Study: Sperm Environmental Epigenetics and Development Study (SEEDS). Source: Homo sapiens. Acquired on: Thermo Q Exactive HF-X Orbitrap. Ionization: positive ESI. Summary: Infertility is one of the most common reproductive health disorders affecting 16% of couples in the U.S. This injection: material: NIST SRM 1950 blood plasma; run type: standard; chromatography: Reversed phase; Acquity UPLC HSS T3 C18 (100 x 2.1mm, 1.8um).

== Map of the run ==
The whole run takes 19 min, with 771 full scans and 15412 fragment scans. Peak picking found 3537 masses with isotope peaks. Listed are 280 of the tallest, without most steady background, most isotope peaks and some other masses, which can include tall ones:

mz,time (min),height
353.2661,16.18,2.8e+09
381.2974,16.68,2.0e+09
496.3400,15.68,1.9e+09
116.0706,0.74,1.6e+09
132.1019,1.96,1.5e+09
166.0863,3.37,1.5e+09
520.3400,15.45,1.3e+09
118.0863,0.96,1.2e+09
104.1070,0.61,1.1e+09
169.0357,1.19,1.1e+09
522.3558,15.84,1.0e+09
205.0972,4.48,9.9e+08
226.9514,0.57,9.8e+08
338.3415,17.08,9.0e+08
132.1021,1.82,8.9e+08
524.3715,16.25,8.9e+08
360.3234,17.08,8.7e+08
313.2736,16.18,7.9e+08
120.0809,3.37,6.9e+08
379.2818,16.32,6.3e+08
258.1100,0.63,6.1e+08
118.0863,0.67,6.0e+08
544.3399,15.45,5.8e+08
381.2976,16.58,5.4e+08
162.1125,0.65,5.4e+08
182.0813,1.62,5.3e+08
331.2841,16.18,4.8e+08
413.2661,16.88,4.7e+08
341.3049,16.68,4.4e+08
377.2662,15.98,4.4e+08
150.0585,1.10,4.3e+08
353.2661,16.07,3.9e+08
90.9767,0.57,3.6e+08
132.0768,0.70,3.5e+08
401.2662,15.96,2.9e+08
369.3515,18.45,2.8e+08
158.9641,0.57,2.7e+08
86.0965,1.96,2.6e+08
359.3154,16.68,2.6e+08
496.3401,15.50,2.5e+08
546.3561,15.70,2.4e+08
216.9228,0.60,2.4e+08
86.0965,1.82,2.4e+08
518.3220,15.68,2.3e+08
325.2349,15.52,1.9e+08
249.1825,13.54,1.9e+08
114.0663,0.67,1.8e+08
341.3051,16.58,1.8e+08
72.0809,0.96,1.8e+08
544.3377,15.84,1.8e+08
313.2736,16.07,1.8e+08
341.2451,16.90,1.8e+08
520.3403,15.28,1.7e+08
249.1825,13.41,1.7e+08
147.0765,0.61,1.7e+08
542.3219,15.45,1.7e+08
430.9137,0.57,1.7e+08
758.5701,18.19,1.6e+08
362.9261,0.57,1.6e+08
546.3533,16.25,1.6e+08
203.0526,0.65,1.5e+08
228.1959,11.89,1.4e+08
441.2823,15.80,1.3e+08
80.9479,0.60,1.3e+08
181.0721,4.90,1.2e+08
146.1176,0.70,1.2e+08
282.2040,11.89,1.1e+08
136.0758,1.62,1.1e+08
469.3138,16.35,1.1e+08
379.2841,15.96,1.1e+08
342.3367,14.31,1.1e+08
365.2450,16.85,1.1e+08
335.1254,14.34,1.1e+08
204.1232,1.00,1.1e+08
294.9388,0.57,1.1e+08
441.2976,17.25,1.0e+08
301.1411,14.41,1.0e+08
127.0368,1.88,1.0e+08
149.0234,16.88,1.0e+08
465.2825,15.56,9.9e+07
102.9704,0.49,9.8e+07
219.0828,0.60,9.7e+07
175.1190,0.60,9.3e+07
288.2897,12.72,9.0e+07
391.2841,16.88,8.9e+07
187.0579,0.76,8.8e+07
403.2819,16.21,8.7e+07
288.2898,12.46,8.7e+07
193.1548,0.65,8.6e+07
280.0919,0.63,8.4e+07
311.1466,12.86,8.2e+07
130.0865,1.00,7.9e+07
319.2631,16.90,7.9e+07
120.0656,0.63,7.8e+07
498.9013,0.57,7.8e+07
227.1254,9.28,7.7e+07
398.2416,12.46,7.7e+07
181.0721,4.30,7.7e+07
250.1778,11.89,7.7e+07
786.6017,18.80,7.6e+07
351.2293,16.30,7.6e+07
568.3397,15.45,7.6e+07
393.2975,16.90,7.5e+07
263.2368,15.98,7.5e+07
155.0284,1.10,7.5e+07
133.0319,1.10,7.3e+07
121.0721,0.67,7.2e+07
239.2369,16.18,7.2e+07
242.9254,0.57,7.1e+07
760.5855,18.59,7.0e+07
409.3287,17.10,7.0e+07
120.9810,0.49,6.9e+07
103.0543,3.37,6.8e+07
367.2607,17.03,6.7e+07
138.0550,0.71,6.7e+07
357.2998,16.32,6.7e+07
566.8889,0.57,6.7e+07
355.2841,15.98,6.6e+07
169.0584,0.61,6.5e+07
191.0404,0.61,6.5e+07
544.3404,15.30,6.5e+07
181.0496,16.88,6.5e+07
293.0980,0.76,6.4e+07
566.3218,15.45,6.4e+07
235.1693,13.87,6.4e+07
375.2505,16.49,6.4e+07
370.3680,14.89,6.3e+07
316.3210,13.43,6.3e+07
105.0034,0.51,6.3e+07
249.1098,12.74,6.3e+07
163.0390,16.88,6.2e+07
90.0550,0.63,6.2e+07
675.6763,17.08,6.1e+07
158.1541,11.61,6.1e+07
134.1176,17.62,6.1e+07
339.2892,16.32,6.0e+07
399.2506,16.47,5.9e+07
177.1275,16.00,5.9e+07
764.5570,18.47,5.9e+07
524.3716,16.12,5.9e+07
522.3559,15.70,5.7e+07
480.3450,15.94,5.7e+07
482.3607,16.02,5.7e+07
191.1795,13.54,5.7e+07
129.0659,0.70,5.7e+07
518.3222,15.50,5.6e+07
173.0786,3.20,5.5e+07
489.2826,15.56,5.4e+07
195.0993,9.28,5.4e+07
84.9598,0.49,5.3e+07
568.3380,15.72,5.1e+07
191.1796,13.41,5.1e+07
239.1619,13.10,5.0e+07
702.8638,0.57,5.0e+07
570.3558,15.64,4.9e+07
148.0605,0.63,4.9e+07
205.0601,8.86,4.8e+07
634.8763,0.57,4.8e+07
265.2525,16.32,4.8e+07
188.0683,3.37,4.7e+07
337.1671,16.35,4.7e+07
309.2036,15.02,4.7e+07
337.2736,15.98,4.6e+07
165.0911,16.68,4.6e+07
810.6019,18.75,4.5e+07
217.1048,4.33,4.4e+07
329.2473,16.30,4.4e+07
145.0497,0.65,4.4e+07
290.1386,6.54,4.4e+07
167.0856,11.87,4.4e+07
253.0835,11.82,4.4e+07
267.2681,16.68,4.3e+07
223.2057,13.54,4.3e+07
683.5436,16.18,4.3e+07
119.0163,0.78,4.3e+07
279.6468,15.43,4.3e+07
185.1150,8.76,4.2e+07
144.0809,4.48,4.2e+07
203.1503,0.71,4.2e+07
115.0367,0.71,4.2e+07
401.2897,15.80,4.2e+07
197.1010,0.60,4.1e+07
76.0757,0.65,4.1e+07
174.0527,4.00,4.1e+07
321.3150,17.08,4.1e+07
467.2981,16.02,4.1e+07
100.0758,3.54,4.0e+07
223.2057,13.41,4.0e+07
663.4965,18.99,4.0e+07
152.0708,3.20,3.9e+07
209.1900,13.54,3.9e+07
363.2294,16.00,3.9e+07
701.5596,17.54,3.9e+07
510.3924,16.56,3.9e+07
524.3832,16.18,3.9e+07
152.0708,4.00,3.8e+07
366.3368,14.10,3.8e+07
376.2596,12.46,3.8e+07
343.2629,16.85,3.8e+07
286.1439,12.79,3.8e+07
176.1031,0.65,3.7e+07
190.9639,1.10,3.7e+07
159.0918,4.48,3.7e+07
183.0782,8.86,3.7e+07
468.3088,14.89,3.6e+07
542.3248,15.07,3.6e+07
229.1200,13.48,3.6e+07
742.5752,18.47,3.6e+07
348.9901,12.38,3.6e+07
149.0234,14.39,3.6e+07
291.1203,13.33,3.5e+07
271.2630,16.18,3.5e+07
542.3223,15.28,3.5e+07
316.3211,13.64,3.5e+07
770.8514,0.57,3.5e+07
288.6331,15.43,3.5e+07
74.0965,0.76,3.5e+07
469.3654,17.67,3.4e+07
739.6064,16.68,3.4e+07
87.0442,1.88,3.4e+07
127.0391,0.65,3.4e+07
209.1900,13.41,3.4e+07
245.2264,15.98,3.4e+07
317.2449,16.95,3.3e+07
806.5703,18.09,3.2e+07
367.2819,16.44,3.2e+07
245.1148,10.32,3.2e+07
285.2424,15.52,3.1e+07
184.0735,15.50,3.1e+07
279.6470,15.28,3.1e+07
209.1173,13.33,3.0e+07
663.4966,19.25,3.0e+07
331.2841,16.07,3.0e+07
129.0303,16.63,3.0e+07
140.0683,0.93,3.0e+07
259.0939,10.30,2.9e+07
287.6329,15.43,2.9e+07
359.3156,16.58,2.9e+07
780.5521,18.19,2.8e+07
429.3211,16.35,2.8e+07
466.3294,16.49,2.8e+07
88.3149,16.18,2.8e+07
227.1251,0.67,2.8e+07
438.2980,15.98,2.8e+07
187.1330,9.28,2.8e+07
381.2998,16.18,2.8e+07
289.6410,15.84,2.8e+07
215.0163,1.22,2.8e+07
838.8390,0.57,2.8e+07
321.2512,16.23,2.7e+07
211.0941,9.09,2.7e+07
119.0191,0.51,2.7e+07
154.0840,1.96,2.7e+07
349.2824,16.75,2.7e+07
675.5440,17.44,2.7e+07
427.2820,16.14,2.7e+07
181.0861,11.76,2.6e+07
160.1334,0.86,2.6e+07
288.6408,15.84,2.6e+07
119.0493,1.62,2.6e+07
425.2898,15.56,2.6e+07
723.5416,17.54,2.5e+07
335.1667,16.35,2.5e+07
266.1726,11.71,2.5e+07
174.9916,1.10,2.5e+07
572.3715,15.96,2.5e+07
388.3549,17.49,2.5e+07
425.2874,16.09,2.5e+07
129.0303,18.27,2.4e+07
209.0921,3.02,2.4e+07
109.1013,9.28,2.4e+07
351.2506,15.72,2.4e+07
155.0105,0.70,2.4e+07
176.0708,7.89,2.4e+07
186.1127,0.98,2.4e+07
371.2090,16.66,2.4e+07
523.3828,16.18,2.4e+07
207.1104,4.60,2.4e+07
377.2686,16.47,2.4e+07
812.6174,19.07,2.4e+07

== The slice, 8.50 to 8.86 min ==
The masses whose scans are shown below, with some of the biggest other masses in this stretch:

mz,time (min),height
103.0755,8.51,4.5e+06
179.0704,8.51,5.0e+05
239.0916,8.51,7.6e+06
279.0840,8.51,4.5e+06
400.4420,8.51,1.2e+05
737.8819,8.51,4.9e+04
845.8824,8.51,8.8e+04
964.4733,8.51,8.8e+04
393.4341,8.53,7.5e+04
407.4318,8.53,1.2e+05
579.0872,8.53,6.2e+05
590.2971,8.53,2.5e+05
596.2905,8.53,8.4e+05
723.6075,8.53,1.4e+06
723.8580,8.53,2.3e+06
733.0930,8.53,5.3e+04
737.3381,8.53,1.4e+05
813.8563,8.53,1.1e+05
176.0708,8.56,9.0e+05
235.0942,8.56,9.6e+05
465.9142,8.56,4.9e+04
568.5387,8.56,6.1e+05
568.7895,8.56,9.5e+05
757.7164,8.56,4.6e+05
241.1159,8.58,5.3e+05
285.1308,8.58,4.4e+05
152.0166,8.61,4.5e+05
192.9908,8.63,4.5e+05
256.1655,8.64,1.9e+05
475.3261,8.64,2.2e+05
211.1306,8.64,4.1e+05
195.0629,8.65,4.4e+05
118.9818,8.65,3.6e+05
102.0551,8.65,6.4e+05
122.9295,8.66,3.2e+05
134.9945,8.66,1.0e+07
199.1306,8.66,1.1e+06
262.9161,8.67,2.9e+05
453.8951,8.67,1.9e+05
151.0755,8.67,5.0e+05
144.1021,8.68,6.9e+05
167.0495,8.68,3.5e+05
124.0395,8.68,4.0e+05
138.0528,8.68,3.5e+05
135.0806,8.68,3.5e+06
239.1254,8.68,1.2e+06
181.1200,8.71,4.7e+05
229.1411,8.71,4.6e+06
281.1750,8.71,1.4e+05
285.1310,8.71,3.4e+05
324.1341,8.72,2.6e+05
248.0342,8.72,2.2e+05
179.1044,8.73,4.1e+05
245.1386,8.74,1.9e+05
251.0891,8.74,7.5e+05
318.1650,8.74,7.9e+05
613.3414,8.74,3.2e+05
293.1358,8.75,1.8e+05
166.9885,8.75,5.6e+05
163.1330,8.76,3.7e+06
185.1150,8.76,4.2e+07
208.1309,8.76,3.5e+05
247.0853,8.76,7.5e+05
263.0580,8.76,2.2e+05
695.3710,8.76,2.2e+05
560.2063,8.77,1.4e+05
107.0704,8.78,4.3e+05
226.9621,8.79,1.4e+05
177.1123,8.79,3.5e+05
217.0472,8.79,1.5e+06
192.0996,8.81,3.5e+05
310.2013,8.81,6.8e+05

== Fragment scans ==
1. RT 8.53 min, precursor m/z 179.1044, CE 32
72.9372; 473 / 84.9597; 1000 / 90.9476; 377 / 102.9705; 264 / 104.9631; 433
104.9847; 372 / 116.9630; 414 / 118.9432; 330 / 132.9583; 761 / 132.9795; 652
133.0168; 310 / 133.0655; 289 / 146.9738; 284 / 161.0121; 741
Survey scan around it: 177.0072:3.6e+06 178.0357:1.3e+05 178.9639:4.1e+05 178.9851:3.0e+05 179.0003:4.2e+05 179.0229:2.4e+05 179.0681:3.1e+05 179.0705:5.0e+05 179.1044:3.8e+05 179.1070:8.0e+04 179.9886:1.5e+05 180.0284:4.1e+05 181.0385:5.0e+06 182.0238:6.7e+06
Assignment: No formula scored well. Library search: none. The spectrum may be mixed.

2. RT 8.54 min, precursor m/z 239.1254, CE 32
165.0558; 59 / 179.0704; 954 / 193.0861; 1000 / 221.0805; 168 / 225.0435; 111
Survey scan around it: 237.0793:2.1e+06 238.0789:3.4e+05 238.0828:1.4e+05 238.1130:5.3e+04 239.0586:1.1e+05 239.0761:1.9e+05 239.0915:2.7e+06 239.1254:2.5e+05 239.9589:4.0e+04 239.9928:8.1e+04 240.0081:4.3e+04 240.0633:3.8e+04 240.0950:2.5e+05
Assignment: Reads as siloxane background ion. A better scan would help confirm this. Confidence 0.93. The spectrum may be mixed.

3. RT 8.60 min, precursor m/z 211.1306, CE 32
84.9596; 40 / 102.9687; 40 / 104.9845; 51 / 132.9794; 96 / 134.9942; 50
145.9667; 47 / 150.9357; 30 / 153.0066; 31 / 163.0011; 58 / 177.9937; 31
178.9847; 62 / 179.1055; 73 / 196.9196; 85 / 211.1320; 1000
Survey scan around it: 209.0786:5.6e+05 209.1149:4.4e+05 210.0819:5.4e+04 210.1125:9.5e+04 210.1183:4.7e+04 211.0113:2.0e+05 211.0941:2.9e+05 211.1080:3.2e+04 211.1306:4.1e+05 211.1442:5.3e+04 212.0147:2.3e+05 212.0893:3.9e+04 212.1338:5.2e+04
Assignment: Precursor loses CH4O to 179.1055. No formula scored well. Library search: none. The spectrum may be mixed.

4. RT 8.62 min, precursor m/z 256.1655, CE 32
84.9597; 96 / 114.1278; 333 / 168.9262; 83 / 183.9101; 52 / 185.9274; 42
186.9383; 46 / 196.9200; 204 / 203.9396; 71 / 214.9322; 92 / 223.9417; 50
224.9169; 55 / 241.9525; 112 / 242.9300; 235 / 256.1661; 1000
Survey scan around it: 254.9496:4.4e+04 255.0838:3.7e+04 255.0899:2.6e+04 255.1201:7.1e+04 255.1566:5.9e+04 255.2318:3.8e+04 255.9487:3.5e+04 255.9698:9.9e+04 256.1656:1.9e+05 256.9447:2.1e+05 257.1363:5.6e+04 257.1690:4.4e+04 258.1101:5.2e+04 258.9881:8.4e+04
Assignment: By mass alone: 114.1278 C7H16N+. No formula scored well. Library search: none.

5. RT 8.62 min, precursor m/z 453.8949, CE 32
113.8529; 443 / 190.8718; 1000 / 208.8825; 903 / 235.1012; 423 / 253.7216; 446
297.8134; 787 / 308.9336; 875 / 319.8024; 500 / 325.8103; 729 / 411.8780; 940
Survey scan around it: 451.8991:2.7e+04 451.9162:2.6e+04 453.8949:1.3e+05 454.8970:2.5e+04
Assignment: Reads as inorganic or metal-containing ion. Confidence 0.80.

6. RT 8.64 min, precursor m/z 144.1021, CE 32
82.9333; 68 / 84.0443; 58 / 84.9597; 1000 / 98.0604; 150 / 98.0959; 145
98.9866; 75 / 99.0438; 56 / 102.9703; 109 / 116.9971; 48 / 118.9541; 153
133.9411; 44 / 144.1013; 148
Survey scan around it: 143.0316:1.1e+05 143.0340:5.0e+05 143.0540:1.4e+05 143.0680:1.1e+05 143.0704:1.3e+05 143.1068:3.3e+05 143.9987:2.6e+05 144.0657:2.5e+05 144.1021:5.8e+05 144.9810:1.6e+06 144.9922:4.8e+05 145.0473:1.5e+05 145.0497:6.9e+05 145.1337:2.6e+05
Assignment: Composition C7H14NO2+; not identified further. Much of the strong signal is not assigned to this ion. The spectrum may be mixed.

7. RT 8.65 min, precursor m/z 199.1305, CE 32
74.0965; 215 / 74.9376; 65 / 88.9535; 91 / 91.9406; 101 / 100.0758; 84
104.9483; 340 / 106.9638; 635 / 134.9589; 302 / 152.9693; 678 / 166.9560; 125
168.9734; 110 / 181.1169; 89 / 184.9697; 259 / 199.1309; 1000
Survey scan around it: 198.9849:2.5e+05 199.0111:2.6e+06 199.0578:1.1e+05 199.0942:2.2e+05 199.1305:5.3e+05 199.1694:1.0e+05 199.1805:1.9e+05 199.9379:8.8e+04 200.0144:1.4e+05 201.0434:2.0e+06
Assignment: Reads as inorganic or metal-containing ion. Confidence 0.80. The spectrum may be mixed.

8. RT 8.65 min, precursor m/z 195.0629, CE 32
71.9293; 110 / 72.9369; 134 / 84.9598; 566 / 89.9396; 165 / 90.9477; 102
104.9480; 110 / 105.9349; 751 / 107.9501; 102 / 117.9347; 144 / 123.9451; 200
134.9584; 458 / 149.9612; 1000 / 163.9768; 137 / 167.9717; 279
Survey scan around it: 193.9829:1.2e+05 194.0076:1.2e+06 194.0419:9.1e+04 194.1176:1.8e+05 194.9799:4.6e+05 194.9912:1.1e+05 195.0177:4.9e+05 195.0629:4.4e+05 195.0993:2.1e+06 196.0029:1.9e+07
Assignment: Reads as inorganic or metal-containing ion. Confidence 0.80. The spectrum may be mixed.

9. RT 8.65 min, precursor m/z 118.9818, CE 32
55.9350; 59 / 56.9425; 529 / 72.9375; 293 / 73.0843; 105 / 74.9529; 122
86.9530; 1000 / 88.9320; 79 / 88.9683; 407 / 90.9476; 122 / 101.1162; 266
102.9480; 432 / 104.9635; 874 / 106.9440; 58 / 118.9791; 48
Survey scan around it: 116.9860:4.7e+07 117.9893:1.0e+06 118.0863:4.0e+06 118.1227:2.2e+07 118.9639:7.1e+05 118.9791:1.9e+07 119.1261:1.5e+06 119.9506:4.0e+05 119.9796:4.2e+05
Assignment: Reads as inorganic or metal-containing ion. Confidence 0.80.

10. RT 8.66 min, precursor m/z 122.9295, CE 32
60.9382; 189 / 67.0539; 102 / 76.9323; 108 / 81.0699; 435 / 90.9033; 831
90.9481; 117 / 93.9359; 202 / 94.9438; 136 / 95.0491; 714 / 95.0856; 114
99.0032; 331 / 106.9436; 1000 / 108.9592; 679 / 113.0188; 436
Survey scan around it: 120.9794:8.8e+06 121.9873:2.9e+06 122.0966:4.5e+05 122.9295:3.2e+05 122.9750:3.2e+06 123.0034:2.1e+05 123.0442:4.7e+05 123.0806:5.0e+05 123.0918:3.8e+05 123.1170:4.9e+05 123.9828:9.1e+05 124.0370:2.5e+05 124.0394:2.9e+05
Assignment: Precursor loses CH4O to 90.9033. No formula scored well. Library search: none. The spectrum may be mixed.

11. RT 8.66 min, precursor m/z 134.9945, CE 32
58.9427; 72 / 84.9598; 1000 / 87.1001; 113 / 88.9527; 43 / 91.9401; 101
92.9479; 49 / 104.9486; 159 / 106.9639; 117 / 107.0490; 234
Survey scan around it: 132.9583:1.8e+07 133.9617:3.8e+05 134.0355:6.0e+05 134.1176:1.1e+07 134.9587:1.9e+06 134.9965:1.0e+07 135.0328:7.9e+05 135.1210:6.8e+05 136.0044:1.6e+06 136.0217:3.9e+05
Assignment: Reads as inorganic or metal-containing ion. Confidence 0.80.

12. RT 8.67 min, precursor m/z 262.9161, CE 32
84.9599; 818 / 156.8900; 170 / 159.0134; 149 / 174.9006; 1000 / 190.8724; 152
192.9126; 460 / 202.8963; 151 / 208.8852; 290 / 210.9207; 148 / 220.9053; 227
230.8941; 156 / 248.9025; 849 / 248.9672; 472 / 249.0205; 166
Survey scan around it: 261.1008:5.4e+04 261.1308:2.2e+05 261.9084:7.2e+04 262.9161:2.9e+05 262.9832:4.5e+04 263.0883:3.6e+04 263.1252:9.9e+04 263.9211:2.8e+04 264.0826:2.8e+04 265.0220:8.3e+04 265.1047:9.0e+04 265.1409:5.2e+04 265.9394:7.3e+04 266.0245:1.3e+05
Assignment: Reads as inorganic or metal-containing ion. Confidence 0.80.

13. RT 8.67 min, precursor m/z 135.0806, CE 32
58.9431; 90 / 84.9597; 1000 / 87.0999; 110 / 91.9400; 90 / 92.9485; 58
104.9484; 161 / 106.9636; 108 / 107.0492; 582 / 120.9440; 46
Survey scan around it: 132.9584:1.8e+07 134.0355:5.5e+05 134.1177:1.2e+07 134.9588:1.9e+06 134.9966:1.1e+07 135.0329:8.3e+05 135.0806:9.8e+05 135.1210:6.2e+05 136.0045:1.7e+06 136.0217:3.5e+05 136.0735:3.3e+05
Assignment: Ion formula probably C9H11O+. The call may need more than this one scan. Much of the strong signal is not assigned to this ion. The spectrum may be mixed.

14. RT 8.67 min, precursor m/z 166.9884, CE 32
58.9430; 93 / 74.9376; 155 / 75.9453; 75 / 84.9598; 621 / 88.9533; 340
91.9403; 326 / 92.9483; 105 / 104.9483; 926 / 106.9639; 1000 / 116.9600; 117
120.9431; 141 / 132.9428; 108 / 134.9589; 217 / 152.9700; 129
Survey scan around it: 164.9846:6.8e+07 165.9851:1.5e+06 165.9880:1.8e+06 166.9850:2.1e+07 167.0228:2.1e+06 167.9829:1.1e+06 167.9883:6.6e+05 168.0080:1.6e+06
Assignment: Reads as inorganic or metal-containing ion. Confidence 0.80. The spectrum may be mixed.

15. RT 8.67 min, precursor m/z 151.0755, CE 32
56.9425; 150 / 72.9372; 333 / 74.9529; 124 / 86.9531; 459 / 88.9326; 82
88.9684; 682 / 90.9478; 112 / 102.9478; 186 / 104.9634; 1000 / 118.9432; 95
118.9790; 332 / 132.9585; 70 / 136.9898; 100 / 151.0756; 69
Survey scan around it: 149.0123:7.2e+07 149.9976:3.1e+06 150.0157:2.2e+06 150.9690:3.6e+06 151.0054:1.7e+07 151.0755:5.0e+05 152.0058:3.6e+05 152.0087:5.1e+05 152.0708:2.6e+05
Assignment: Composition C9H11O2+; not identified further. Possibly formed in the source. Much of the strong signal is not assigned to this ion. The spectrum may be mixed.

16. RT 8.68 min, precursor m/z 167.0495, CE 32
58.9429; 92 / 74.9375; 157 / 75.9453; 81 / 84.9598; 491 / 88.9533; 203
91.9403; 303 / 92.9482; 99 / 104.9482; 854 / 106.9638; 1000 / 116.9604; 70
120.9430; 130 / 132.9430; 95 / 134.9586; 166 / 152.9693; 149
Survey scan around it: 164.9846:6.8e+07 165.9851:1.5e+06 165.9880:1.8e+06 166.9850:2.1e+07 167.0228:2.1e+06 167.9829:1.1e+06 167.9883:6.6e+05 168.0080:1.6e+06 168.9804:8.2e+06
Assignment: Reads as inorganic or metal-containing ion. Confidence 0.80. The spectrum may be mixed.

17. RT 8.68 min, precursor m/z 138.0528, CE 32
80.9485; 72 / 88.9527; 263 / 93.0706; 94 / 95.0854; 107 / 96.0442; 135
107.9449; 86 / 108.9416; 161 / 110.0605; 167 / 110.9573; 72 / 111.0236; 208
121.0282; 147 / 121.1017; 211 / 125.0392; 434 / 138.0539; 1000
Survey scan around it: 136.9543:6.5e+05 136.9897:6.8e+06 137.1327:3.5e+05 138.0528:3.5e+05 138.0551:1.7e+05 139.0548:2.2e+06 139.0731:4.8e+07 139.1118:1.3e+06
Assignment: By mass alone: 96.0442 C5H6NO+. No formula scored well. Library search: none. The spectrum may be mixed.

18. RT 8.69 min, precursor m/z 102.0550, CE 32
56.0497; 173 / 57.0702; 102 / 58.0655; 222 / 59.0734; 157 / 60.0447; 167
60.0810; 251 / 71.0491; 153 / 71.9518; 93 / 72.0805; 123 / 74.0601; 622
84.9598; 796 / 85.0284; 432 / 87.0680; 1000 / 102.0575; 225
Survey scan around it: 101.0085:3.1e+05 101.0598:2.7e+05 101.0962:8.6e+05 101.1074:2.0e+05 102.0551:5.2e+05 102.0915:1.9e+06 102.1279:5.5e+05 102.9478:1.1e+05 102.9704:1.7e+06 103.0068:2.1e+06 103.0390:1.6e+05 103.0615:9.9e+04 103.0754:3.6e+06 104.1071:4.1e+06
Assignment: C4H8NO2+; most likely C4H7NO2 as [M+H]+. No structure assigned. The spectrum may be mixed.

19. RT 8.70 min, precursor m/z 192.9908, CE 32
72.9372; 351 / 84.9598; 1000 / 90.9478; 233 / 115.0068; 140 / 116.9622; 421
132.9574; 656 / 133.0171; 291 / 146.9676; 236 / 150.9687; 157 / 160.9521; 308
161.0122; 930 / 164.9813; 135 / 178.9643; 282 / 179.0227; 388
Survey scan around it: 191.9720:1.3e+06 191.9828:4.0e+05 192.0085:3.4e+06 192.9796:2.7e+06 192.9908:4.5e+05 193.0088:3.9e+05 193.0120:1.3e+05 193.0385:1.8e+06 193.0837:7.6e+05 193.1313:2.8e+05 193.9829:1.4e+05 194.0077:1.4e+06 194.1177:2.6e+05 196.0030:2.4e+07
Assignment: Reads as inorganic or metal-containing ion. Confidence 0.80. The spectrum may be mixed.

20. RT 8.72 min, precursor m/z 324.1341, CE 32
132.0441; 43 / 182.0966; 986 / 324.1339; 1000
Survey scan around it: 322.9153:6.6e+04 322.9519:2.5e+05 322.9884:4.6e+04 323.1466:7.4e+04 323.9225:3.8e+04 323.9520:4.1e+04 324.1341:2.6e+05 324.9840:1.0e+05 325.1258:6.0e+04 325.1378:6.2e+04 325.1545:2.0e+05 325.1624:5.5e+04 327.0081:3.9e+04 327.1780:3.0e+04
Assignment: Ion formula probably C18H18N3O3+. Confidence 0.63.
Assigned peaks: 324.1339 precursor; 182.0966 C13H12N+; 132.0441 C8H6NO+

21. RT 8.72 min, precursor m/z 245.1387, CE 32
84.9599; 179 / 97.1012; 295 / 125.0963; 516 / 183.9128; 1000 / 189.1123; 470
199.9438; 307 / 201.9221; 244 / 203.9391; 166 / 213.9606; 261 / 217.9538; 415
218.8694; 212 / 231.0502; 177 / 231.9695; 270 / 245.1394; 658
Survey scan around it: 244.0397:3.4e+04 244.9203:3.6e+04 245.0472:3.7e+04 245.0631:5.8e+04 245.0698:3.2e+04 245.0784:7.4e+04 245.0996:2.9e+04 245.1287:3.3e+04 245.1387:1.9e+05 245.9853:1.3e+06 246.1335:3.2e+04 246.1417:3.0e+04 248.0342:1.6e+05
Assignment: Composition C12H21O5+; not identified further. A better scan would help confirm this. Much of the strong signal is not assigned to this ion. The spectrum may be mixed.

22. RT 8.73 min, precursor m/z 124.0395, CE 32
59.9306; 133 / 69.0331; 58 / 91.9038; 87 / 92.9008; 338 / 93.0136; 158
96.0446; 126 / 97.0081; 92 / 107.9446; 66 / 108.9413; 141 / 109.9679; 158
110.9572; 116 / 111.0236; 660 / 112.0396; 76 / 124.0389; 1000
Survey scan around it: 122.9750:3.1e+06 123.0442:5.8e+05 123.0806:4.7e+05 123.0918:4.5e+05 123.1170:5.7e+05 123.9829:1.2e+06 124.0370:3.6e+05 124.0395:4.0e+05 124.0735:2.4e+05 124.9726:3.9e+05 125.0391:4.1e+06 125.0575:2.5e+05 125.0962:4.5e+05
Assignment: Ion formula probably C6H6NO2+. The call may need more than this one scan. Much of the strong signal is not assigned to this ion. The spectrum may be mixed.

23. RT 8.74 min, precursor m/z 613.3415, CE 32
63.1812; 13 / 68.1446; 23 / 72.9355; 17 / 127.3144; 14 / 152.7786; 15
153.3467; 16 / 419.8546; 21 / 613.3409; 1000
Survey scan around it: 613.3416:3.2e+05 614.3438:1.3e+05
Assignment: Composition C26H54NaO14+; not identified further. This ion alone may not settle the call.

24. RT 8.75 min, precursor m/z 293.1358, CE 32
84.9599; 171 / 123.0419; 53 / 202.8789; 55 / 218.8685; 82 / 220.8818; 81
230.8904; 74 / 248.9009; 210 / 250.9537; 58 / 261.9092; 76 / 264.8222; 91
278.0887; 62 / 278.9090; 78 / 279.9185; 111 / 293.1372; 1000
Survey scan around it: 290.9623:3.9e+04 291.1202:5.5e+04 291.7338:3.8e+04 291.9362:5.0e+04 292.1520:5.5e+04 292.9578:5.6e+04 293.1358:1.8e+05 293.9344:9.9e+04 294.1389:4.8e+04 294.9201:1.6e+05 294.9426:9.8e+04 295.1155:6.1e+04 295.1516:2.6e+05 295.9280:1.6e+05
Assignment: Reads as inorganic or metal-containing ion. Confidence 0.80.

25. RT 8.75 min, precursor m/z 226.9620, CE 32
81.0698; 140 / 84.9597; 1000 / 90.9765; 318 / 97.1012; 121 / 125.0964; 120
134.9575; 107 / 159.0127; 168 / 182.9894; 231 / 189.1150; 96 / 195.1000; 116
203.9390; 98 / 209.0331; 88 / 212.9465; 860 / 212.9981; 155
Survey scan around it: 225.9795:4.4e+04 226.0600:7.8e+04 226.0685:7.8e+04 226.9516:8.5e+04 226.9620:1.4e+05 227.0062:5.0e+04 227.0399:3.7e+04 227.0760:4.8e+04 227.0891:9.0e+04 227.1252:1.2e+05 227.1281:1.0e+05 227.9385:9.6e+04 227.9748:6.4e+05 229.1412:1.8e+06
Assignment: Reads as inorganic or metal-containing ion. Confidence 0.80. The spectrum may be mixed.

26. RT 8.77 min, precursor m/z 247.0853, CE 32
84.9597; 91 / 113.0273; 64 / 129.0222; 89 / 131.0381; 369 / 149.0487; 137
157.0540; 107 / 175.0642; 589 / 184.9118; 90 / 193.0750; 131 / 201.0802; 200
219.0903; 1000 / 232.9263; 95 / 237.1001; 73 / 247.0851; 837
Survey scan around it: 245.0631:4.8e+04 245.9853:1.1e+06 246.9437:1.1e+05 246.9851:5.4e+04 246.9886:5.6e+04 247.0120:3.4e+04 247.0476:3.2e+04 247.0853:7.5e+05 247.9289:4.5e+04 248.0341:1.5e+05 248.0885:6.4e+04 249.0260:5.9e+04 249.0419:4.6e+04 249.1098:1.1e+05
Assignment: Reads as calcium adduct ion (CaC9H19O5+). Confidence 0.56.

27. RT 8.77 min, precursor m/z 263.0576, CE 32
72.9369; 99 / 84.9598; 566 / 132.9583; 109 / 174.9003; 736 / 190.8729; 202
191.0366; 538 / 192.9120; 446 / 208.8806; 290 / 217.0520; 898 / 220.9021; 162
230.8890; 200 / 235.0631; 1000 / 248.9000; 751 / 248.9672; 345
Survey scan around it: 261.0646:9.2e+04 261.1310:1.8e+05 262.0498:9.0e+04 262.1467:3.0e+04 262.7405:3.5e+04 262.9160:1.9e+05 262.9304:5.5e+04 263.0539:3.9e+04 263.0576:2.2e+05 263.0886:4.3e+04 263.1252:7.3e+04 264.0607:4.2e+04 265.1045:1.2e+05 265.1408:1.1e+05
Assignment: Reads as inorganic or metal-containing ion. Confidence 0.65. The spectrum may be mixed.

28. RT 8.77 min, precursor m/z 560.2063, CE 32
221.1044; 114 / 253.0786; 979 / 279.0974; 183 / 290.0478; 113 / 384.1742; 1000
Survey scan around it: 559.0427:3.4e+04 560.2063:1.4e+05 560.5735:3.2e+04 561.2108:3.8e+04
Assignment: C27H34N3O8S+; most likely C27H33N3O8S as [M+H]+. No structure assigned. Confidence 0.98.
Ranked candidates for C27H33N3O8S [M+H]+: O=C(O)C1OC(OCCOCCN2CCN(C3=Nc4ccccc4Sc4ccccc43)CC2)C(O)C(O)C1O (in silico), p=22%; O=COC1OC(OCCOCCN2CCN(C3=Nc4ccccc4Sc4ccccc43)CC2)C(O)C(O)C1O, p=3%; something else, p=75%
Assigned peaks: 384.1742 C21H26N3O2S+; 279.0974 C13H15N2O5+; 221.1044 C12H15NO3+•

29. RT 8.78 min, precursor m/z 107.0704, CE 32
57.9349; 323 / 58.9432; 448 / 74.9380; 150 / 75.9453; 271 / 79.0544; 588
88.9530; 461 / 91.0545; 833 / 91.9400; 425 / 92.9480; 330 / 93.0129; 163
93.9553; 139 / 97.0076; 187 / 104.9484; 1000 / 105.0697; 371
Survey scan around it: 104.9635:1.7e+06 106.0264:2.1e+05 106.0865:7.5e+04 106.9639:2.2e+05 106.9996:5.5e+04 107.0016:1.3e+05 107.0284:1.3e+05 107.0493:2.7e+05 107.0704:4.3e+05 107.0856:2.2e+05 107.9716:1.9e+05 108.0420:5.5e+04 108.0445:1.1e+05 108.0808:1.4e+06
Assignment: Ion formula probably C4H11O3+. The call may need more than this one scan. The spectrum may be mixed.

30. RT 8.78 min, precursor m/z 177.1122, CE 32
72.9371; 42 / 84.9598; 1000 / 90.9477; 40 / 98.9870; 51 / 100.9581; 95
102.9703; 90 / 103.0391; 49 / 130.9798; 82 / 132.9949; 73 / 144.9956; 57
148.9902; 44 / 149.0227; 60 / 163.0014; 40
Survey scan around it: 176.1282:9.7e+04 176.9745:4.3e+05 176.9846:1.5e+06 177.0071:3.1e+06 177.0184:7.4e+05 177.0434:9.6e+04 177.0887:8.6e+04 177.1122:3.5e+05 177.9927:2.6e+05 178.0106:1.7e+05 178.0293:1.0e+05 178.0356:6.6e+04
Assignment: Ion formula probably C8H17O4+. Much of the strong signal is not assigned to this ion. The spectrum may be mixed.

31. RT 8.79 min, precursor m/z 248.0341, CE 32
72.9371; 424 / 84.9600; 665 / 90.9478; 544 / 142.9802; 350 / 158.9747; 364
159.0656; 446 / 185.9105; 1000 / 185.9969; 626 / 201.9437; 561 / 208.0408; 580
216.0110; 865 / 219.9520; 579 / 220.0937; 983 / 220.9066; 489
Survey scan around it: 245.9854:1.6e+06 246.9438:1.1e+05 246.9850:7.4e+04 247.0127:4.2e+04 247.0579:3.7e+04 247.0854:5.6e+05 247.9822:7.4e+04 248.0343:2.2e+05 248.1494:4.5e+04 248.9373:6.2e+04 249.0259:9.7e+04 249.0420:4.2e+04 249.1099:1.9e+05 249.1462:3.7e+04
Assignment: Reads as inorganic or metal-containing ion. Confidence 0.80.

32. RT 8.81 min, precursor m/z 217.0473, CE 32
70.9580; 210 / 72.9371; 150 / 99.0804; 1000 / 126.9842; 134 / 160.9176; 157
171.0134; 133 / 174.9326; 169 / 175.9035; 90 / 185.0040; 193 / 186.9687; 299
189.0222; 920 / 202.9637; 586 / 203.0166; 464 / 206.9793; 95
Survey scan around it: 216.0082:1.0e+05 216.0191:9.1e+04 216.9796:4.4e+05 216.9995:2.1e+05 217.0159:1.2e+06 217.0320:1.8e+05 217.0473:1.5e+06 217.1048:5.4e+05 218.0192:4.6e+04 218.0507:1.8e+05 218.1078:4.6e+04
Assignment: Ion formula probably C10H10NaO4+. This ion alone may not settle the call. Much of the strong signal is not assigned to this ion. The spectrum may be mixed.

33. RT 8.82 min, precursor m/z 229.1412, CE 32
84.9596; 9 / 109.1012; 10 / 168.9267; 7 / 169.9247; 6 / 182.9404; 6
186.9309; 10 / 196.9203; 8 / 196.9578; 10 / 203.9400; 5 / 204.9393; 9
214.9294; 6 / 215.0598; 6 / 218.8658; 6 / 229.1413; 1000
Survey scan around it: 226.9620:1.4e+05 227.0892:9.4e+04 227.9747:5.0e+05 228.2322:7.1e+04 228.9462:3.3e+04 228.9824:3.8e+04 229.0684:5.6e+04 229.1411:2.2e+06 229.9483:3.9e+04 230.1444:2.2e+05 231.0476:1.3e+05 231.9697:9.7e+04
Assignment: Reads as inorganic or metal-containing ion. Confidence 0.80.

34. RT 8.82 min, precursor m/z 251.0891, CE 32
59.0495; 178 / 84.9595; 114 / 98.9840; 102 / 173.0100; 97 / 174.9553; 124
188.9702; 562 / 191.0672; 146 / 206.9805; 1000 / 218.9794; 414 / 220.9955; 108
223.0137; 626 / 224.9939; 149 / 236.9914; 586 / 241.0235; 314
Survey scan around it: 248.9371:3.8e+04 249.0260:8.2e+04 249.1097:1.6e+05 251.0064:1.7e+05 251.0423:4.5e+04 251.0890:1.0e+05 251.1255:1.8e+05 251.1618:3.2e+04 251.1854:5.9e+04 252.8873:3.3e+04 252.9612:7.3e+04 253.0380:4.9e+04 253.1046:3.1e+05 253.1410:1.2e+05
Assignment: By mass alone: 59.0495 C3H7O+. No formula scored well. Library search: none. The spectrum may be mixed.

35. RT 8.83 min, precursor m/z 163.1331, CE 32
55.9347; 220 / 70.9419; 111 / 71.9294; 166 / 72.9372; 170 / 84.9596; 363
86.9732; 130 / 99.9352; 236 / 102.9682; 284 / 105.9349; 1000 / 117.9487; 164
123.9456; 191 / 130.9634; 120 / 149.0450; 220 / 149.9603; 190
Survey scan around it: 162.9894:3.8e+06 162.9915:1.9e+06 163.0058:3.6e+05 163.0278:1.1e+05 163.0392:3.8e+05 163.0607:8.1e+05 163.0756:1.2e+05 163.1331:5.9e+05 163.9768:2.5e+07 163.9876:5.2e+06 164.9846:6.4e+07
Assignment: Reads as inorganic or metal-containing ion. Confidence 0.80. The spectrum may be mixed.

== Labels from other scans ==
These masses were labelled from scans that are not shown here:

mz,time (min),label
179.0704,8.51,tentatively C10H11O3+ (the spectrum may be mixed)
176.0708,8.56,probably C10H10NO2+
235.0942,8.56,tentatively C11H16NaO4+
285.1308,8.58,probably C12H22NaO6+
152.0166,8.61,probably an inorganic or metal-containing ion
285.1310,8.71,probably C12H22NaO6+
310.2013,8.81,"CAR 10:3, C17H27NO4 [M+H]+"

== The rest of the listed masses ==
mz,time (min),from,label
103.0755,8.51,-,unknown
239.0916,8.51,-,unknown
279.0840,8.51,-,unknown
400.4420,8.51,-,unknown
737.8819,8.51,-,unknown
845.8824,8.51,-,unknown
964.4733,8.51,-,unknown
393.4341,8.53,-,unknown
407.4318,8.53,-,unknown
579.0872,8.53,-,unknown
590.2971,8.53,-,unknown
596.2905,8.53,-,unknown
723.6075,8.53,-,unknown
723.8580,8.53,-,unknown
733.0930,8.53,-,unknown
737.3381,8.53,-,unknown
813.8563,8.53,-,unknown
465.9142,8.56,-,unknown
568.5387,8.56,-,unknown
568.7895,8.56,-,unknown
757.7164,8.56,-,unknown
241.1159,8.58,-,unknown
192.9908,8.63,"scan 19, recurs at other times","probably an inorganic or metal-containing ion (perhaps background, or a peak's tail)"
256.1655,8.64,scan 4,unknown
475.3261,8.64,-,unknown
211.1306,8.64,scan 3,unknown
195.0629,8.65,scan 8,probably an inorganic or metal-containing ion
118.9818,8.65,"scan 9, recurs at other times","probably an inorganic or metal-containing ion (perhaps background, or a peak's tail)"
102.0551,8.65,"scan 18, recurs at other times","probably C4H7NO2 [M+H]+ (the spectrum may be mixed) (perhaps background, or a peak's tail)"
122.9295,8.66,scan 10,unknown
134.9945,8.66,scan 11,probably an inorganic or metal-containing ion
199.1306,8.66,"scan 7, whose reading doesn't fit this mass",unknown
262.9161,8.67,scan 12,probably an inorganic or metal-containing ion
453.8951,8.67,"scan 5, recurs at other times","probably an inorganic or metal-containing ion (perhaps background, or a peak's tail)"
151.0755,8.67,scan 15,probably C9H11O2+ (the spectrum may be mixed)
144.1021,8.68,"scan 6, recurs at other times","probably C7H14NO2+ (the spectrum may be mixed) (perhaps background, or a peak's tail)"
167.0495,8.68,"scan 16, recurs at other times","probably an inorganic or metal-containing ion (perhaps background, or a peak's tail)"
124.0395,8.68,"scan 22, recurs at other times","tentatively C6H6NO2+ (the spectrum may be mixed) (perhaps background, or a peak's tail)"
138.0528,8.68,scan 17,unknown
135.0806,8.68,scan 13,tentatively C9H11O+ (the spectrum may be mixed)
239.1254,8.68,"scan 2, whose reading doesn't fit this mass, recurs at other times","unknown (perhaps background, or a peak's tail)"
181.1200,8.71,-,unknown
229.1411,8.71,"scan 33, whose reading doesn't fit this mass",unknown
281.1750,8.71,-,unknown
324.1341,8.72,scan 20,tentatively C18H18N3O3+
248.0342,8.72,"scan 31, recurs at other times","probably an inorganic or metal-containing ion (perhaps background, or a peak's tail)"
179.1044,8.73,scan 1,unknown
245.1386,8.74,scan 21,probably C12H21O5+ (the spectrum may be mixed)
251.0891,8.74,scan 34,unknown
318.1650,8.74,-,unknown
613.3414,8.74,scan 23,probably C26H54NaO14+
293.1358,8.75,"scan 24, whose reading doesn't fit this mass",unknown
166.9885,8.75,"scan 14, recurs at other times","probably an inorganic or metal-containing ion (perhaps background, or a peak's tail)"
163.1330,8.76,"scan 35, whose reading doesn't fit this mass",unknown
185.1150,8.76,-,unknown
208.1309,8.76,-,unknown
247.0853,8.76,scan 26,probably a calcium adduct ion
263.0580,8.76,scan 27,probably an inorganic or metal-containing ion
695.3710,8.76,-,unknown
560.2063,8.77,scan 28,probably C27H33N3O8S [M+H]+
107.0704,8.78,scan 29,tentatively C4H11O3+ (the spectrum may be mixed)
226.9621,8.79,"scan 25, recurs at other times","probably an inorganic or metal-containing ion (perhaps background, or a peak's tail)"
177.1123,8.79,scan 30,tentatively C8H17O4+ (the spectrum may be mixed)
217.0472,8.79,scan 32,tentatively C10H10NaO4+ (the spectrum may be mixed)
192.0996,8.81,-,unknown